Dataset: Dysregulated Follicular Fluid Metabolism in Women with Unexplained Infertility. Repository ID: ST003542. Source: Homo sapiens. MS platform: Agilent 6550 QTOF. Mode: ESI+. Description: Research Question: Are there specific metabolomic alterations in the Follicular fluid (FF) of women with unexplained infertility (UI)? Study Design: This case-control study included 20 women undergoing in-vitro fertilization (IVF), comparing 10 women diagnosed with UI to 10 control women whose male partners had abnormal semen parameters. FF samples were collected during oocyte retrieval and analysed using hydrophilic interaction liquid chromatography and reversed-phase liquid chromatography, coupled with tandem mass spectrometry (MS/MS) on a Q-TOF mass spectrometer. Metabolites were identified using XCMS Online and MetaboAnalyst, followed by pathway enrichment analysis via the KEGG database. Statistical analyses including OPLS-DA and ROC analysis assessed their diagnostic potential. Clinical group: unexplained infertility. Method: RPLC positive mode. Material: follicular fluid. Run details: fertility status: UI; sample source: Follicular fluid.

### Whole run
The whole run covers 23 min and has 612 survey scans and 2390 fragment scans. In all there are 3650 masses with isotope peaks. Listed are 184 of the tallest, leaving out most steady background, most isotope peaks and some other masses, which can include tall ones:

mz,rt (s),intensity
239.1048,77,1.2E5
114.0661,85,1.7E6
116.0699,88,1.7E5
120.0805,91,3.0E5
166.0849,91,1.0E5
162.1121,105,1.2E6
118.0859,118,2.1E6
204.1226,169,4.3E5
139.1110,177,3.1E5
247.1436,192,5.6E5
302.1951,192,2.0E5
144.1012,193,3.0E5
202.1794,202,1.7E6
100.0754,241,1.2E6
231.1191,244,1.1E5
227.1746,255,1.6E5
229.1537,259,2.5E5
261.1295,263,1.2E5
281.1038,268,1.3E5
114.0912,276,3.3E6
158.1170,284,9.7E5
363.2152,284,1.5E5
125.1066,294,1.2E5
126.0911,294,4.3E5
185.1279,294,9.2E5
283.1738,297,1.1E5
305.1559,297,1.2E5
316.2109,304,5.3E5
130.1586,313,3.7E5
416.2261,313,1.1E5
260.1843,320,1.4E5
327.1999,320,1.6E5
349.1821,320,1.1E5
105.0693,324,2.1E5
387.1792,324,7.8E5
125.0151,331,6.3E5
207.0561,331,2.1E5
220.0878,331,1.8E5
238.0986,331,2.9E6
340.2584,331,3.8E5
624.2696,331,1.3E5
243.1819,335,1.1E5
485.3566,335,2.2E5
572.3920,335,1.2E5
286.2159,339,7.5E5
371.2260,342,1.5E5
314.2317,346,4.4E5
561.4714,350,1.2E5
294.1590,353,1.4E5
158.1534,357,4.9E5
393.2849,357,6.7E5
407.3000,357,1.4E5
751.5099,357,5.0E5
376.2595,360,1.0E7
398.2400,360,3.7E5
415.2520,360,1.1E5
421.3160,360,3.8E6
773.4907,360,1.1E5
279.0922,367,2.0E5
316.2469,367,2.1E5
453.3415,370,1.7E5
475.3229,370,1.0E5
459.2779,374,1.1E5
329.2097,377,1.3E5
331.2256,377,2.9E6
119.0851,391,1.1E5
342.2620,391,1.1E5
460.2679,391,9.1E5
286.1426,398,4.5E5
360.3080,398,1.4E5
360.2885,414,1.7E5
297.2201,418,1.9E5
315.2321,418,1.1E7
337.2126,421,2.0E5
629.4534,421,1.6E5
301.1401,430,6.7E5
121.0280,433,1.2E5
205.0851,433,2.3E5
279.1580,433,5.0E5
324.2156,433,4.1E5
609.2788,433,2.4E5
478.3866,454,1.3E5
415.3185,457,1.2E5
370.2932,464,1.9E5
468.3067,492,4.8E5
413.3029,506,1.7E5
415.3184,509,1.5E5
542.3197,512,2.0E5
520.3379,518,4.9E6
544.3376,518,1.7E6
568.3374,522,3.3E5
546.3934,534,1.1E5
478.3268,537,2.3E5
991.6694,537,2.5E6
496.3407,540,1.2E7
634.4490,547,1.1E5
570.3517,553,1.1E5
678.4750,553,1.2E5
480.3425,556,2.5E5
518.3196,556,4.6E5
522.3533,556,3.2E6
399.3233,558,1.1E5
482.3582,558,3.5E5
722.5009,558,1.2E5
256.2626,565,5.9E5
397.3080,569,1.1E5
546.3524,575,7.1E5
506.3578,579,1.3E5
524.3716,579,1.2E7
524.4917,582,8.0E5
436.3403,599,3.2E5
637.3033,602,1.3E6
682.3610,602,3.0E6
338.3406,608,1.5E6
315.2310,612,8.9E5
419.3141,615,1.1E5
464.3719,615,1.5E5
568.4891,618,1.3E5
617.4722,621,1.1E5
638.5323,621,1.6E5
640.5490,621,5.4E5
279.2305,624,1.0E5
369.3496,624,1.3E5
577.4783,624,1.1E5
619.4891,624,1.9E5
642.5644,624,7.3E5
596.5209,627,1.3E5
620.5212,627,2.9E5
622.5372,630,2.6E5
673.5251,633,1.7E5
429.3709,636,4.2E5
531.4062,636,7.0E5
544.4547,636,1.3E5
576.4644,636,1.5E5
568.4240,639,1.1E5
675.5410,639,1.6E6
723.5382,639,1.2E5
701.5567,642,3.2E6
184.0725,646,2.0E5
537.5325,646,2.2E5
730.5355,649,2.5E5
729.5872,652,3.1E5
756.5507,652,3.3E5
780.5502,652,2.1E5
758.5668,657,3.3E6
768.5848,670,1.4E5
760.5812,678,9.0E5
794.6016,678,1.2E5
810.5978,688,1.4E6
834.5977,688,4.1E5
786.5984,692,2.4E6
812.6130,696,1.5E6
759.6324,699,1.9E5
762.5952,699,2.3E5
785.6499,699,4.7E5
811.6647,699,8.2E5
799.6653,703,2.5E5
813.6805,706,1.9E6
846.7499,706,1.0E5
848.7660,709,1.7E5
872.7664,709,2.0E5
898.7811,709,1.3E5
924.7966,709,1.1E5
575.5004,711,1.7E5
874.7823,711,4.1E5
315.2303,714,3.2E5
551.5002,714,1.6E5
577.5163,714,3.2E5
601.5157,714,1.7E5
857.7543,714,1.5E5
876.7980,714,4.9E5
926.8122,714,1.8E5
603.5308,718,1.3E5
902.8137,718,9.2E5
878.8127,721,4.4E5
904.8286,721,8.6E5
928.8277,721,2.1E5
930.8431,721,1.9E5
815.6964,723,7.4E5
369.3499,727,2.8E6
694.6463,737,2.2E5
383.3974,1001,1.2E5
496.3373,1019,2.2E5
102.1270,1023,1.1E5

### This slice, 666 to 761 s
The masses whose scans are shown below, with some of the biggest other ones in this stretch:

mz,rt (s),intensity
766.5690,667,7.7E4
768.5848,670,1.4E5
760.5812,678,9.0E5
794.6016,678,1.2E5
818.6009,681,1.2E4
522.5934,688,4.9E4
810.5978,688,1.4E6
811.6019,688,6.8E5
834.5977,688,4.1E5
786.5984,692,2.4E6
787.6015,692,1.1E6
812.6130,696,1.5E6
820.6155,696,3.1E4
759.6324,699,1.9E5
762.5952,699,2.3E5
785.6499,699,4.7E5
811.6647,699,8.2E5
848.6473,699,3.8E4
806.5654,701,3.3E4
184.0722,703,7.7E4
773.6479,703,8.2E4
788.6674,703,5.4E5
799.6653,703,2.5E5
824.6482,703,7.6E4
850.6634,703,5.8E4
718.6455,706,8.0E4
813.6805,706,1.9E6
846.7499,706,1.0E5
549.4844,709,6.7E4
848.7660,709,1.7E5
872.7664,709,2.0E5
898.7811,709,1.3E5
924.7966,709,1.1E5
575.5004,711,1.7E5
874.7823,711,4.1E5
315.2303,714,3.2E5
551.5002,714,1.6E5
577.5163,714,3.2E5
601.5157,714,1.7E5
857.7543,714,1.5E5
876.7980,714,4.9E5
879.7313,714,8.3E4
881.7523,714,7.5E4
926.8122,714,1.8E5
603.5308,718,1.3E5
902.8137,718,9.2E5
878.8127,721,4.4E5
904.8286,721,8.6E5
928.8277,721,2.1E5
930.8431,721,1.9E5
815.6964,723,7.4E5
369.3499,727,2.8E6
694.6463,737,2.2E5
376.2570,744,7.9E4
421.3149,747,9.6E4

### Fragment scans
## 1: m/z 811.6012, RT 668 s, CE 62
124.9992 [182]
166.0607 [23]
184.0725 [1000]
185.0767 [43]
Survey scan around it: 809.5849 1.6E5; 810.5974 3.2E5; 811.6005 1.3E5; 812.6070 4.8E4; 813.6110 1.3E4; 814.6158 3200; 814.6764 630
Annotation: [M+H]+ of PC 38:4, C46H84NO8P. What was isolated is the M+1 isotope of that ion.

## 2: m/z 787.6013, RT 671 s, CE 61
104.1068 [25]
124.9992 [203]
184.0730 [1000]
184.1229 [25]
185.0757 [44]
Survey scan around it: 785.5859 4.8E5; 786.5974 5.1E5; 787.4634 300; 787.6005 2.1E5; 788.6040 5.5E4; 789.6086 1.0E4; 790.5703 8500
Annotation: The ion is C44H85NO8P+. Likely class: Glycerophospholipids. What was isolated is the M+1 isotope of that ion.

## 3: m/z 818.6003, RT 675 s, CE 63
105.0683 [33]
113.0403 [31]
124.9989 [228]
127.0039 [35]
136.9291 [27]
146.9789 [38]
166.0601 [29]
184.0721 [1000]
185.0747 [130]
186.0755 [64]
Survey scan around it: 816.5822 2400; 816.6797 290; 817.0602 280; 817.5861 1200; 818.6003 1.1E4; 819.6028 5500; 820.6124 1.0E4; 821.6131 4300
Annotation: C48H85NO7P+; most likely C48H84NO7P as [M+H]+. No structure assigned. Likely class: Glycerophospholipids.
Peak formulas, by exact mass: 124.9989 = C2H6O4P+; 184.0721 = C5H15NO4P+

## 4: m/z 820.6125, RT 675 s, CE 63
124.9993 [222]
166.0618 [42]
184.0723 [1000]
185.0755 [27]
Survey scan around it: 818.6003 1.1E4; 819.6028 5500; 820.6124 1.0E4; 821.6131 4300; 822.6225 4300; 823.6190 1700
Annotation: C48H87NO7P+; most likely C48H86NO7P as [M+H]+. No structure assigned. Likely class: Glycerophospholipids.
Peak formulas, by exact mass: 124.9993 = C2H6O4P+; 166.0618 = C5H13NO3P+; 184.0723 = C5H15NO4P+

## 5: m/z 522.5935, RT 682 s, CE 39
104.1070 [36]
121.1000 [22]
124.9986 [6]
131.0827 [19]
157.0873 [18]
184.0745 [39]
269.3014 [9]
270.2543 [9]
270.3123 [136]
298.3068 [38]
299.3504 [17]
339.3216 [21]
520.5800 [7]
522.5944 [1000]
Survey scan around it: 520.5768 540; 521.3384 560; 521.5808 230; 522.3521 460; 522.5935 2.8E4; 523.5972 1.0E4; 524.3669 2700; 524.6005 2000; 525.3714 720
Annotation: Best ion formula, uncertain: C36H76N+. This scan alone may not settle the call.

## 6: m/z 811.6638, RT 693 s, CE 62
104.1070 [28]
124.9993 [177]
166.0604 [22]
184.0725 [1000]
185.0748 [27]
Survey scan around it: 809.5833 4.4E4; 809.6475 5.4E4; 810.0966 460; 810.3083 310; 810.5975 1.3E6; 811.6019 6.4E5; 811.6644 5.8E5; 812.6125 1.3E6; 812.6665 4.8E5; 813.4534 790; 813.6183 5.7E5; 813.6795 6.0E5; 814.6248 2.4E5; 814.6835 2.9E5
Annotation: Tentatively the lipid SM 42:3;O2 (C47H91N2O6P, [M+H]+). The spectrum may be mixed.
Peak formulas, by exact mass: 124.9993 = C2H6O4P+; 184.0725 = C5H15NO4P+

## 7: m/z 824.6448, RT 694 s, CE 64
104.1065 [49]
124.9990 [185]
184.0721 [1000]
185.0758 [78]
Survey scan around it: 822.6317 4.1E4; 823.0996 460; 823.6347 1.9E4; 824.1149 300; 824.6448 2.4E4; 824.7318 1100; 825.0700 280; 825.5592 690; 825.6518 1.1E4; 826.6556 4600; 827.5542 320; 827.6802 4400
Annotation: Lipid: PC O-40:4 (C48H90NO7P, [M+H]+).
Peak formulas, by exact mass: 104.1065 = C5H14NO+; 124.9990 = C2H6O4P+; 184.0721 = C5H15NO4P+

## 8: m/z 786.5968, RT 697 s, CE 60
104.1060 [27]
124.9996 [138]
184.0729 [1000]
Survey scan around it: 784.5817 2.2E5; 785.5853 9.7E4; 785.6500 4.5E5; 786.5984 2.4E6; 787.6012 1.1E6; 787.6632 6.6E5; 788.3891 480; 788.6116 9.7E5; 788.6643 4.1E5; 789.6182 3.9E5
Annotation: PC 36:2, C44H84NO8P, [M+H]+; phosphatidylcholine by its class-specific fragments.
Peak formulas, by exact mass: 124.9996 = C2H6O4P+; 184.0729 = C5H15NO4P+

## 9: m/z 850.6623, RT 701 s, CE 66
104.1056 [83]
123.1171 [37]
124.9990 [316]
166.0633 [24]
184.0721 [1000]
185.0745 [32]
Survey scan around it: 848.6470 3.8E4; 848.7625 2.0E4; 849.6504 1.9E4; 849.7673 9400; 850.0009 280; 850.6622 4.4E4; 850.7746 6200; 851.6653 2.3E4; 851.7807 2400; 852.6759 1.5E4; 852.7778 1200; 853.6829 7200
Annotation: Lipid: PC O-42:5 (C50H92NO7P, [M+H]+). Sum composition; the individual chains are not resolved.
Peak formulas, by exact mass: 104.1056 = C5H14NO+; 124.9990 = C2H6O4P+; 184.0721 = C5H15NO4P+

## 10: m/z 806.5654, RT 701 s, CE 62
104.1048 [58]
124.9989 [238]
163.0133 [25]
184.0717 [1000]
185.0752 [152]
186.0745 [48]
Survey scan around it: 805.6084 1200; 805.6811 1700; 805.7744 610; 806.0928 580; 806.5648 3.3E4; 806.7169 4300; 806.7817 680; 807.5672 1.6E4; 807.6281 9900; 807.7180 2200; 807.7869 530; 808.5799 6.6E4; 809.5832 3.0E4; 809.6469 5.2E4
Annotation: C46H81NO8P+; most likely C46H80NO8P as [M+H]+. No structure assigned. Likely class: Glycerophospholipids.
Peak formulas, by exact mass: 124.9989 = C2H6O4P+; 184.0717 = C5H15NO4P+

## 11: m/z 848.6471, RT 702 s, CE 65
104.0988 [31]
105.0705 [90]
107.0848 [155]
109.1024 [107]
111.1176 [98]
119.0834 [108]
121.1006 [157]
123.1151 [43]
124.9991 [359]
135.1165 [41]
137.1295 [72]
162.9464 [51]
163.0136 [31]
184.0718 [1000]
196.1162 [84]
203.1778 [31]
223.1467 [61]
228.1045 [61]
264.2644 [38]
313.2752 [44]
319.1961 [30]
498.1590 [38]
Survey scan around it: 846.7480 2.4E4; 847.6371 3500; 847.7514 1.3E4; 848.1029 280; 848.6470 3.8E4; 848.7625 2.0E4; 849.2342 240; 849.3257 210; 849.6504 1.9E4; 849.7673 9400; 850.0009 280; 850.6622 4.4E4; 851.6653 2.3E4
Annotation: Tentatively the lipid PC O-42:6 (C50H90NO7P, [M+H]+).
Peak formulas, by exact mass: 107.0848 = C8H11+; 121.1006 = C9H13+; 124.9991 = C2H6O4P+; 135.1165 = C10H15+; 184.0718 = C5H15NO4P+; 223.1467 = C17H19+

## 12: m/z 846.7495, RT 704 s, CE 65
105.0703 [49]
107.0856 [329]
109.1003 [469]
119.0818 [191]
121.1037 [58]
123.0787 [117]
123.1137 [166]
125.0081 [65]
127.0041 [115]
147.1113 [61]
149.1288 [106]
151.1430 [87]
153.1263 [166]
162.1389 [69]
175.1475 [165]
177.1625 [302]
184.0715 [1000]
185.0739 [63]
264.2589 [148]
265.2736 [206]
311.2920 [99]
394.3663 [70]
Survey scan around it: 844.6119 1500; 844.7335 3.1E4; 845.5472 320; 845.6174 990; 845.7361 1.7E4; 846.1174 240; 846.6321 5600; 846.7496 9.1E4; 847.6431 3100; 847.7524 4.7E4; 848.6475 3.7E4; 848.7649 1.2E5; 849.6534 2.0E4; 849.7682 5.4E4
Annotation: By mass alone: 147.1113 C6H15N2O2+, 109.1003 C8H13+, 107.0856 C8H11+.

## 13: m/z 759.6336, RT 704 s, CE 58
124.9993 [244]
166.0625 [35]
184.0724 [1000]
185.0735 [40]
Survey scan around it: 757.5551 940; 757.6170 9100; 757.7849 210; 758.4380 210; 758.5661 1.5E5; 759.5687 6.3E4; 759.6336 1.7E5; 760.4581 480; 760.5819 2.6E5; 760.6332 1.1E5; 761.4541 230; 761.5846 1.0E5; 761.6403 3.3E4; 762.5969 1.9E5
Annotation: Level 3: SM 38:1;O2 | C43H87N2O6P | [M+H]+. Only the total of carbons and double bonds is known.
Peak formulas, by exact mass: 124.9993 = C2H6O4P+; 184.0724 = C5H15NO4P+

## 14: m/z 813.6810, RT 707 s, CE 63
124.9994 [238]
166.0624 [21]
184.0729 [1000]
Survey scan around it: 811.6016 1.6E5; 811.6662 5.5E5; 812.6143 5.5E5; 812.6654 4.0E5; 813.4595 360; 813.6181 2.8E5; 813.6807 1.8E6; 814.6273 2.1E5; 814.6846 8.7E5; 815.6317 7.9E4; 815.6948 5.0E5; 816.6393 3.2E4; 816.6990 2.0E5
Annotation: Lipid: SM 42:2;O2 (C47H93N2O6P, [M+H]+).
Peak formulas, by exact mass: 124.9994 = C2H6O4P+; 184.0729 = C5H15NO4P+

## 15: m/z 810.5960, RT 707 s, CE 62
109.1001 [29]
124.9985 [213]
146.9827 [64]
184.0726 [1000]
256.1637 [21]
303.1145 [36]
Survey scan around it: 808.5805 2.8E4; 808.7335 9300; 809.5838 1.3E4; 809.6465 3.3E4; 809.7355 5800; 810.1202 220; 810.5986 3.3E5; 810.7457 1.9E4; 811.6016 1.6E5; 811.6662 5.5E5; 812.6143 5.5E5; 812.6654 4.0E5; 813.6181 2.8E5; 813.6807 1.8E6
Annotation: C46H85NO8P+; most likely C46H84NO8P as [M+H]+. No structure assigned. Likely class: Glycerophospholipids.
Peak formulas, by exact mass: 124.9985 = C2H6O4P+; 146.9827 = C4H4O4P+; 184.0726 = C5H15NO4P+

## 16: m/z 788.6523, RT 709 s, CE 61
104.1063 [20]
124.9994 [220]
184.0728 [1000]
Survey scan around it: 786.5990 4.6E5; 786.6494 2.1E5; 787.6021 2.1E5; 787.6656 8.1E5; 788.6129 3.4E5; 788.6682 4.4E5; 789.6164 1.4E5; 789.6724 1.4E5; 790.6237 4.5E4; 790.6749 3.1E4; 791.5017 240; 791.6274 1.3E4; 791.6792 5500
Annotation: Level 3: PC O-37:1 | C45H90NO7P | [M+H]+.
Peak formulas, by exact mass: 124.9994 = C2H6O4P+; 184.0728 = C5H15NO4P+

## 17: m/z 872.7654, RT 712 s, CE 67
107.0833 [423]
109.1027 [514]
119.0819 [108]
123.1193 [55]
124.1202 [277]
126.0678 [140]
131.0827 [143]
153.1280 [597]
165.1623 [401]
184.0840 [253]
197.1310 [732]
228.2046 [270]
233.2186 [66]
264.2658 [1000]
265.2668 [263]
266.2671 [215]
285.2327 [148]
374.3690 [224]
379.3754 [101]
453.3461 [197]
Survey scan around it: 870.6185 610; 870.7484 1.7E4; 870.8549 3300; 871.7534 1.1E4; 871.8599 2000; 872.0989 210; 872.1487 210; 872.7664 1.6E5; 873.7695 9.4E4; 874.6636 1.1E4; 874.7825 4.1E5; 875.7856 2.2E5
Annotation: Best ion formula, uncertain: C55H102NO6+. This scan alone may not settle the call.

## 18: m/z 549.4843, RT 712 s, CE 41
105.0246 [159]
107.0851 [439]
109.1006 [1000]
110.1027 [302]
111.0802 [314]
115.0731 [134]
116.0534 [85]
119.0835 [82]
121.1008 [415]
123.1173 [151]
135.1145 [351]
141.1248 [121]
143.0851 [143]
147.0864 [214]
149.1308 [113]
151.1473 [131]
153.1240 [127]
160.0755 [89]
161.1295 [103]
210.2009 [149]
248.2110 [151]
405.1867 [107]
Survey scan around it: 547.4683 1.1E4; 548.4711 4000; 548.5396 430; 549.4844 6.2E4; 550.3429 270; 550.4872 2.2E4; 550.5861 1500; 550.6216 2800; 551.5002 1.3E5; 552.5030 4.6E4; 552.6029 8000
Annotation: Best ion formula, uncertain: C35H65O4+.
Peak formulas, by exact mass: 107.0851 = C8H11+; 109.1006 = C8H13+; 111.0802 = C7H11O+; 121.1008 = C9H13+; 143.0851 = C11H11+; 149.1308 = C11H17+; 151.1473 = C11H19+; 248.2110 = C17H28O+•

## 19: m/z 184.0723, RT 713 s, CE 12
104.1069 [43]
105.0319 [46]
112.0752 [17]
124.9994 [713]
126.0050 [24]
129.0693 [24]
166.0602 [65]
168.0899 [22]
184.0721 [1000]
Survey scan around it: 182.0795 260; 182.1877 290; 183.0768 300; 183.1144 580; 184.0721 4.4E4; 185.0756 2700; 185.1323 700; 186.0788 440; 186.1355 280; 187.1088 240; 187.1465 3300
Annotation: This mass peaks at the same time as that of scan 7, whose fragments include this mass, so it may be a piece broken off in the ion source. Without that clue: The ion is C5H15NO4P+. This scan alone may not settle the call.
Peak formulas, by exact mass: 104.1069 = C5H14NO+ loss of HPO3; 124.9994 = C2H6O4P+ loss of C3H9N; 184.0721 = C5H15NO4P+ precursor

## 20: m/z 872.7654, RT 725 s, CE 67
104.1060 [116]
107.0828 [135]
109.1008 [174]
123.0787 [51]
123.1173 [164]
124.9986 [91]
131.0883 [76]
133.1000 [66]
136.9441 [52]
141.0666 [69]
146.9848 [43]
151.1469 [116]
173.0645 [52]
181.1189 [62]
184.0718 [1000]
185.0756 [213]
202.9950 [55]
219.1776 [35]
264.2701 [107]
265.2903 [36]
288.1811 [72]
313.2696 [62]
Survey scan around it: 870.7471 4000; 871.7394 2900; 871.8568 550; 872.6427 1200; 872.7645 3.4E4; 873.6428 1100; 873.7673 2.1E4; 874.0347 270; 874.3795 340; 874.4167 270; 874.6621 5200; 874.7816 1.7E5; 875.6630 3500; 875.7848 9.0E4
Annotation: By mass alone: 151.1469 C11H19+, 133.1000 C10H13+, 109.1008 C8H13+, 104.1060 C5H14NO+.

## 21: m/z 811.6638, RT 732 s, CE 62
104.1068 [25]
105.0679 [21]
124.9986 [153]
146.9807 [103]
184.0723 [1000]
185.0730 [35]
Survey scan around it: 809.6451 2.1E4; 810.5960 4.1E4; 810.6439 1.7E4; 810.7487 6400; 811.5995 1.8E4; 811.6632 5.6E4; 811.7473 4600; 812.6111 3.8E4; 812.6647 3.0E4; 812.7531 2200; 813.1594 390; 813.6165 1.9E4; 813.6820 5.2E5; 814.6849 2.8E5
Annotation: Tentatively the lipid SM 42:3;O2 (C47H91N2O6P, [M+H]+).
Peak formulas, by exact mass: 124.9986 = C2H6O4P+; 184.0723 = C5H15NO4P+

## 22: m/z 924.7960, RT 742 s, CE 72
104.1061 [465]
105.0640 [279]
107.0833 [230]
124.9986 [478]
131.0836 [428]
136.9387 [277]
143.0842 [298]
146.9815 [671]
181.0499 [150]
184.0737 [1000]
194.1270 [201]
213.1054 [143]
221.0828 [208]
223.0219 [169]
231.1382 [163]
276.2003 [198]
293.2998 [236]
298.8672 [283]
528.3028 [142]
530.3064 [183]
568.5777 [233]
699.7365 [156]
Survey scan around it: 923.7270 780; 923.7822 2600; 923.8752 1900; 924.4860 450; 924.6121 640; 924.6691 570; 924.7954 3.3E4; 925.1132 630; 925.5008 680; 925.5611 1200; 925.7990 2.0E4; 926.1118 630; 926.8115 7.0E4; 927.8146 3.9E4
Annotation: By mass alone: 143.0842 C11H11+, 104.1061 C5H14NO+. Often a marker: 104.1061 (choline); isomers are possible.

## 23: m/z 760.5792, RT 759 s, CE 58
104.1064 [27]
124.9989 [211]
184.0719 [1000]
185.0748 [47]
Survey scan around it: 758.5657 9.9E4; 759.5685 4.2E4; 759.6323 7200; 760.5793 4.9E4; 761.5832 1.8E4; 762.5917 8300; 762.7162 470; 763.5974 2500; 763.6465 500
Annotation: C42H83NO8P+; most likely C42H82NO8P as [M+H]+. No structure assigned. Likely class: Glycerophospholipids.
Peak formulas, by exact mass: 124.9989 = C2H6O4P+; 184.0719 = C5H15NO4P+

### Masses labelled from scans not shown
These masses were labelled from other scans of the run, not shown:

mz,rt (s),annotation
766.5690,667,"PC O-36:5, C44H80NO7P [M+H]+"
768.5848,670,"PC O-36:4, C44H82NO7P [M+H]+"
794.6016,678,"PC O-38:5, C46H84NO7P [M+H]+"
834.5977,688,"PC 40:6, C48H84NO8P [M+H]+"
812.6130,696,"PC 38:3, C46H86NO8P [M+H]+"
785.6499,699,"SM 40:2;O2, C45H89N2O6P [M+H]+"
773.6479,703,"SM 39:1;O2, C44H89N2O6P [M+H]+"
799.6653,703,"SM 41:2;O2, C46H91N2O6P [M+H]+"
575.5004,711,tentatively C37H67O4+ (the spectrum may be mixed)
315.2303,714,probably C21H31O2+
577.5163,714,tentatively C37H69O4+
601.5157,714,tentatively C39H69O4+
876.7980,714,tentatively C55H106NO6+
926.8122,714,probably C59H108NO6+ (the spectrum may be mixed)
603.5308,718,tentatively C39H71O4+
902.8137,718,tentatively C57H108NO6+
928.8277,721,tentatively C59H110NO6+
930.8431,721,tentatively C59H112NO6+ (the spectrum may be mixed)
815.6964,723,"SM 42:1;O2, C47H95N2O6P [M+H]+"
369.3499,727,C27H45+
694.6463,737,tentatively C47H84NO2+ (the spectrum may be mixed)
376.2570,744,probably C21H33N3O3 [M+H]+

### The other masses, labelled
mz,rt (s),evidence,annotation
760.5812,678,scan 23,probably C42H82NO8P [M+H]+
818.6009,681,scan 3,probably C48H84NO7P [M+H]+
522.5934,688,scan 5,tentatively C36H76N+
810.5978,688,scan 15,probably C46H84NO8P [M+H]+
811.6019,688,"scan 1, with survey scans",probably an isotope peak of 810.5978
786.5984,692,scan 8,"PC 36:2, C44H84NO8P [M+H]+"
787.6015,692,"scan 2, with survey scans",probably an isotope peak of 786.5984
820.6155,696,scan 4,probably C48H86NO7P [M+H]+
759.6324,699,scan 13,"SM 38:1;O2, C43H87N2O6P [M+H]+"
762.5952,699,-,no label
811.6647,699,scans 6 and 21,"tentatively SM 42:3;O2, C47H91N2O6P [M+H]+ (the spectrum may be mixed)"
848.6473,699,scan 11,"tentatively PC O-42:6, C50H90NO7P [M+H]+"
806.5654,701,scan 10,probably C46H80NO8P [M+H]+
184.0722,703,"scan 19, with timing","C5H15NO4P+, probably an in-source fragment of the molecule that gives 813.6805 (SM 42:2;O2)"
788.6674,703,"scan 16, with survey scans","probably an isotope peak of 787.6646, and not the ion that its scan alone suggests"
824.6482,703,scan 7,"PC O-40:4, C48H90NO7P [M+H]+"
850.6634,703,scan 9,"PC O-42:5, C50H92NO7P [M+H]+"
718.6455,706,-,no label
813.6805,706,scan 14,"SM 42:2;O2, C47H93N2O6P [M+H]+"
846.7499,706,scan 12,no label
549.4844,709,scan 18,tentatively C35H65O4+
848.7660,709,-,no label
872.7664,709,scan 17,tentatively C55H102NO6+
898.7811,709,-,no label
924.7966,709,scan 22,no label
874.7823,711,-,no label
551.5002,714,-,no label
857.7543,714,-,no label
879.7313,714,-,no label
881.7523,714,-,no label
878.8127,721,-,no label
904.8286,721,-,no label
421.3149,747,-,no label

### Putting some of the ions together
- At 706 s, 2 masses probably come from one molecule, SM 42:2;O2 (C47H93N2O6P): 813.6805 [M+H]+ and 184.0722 fragment.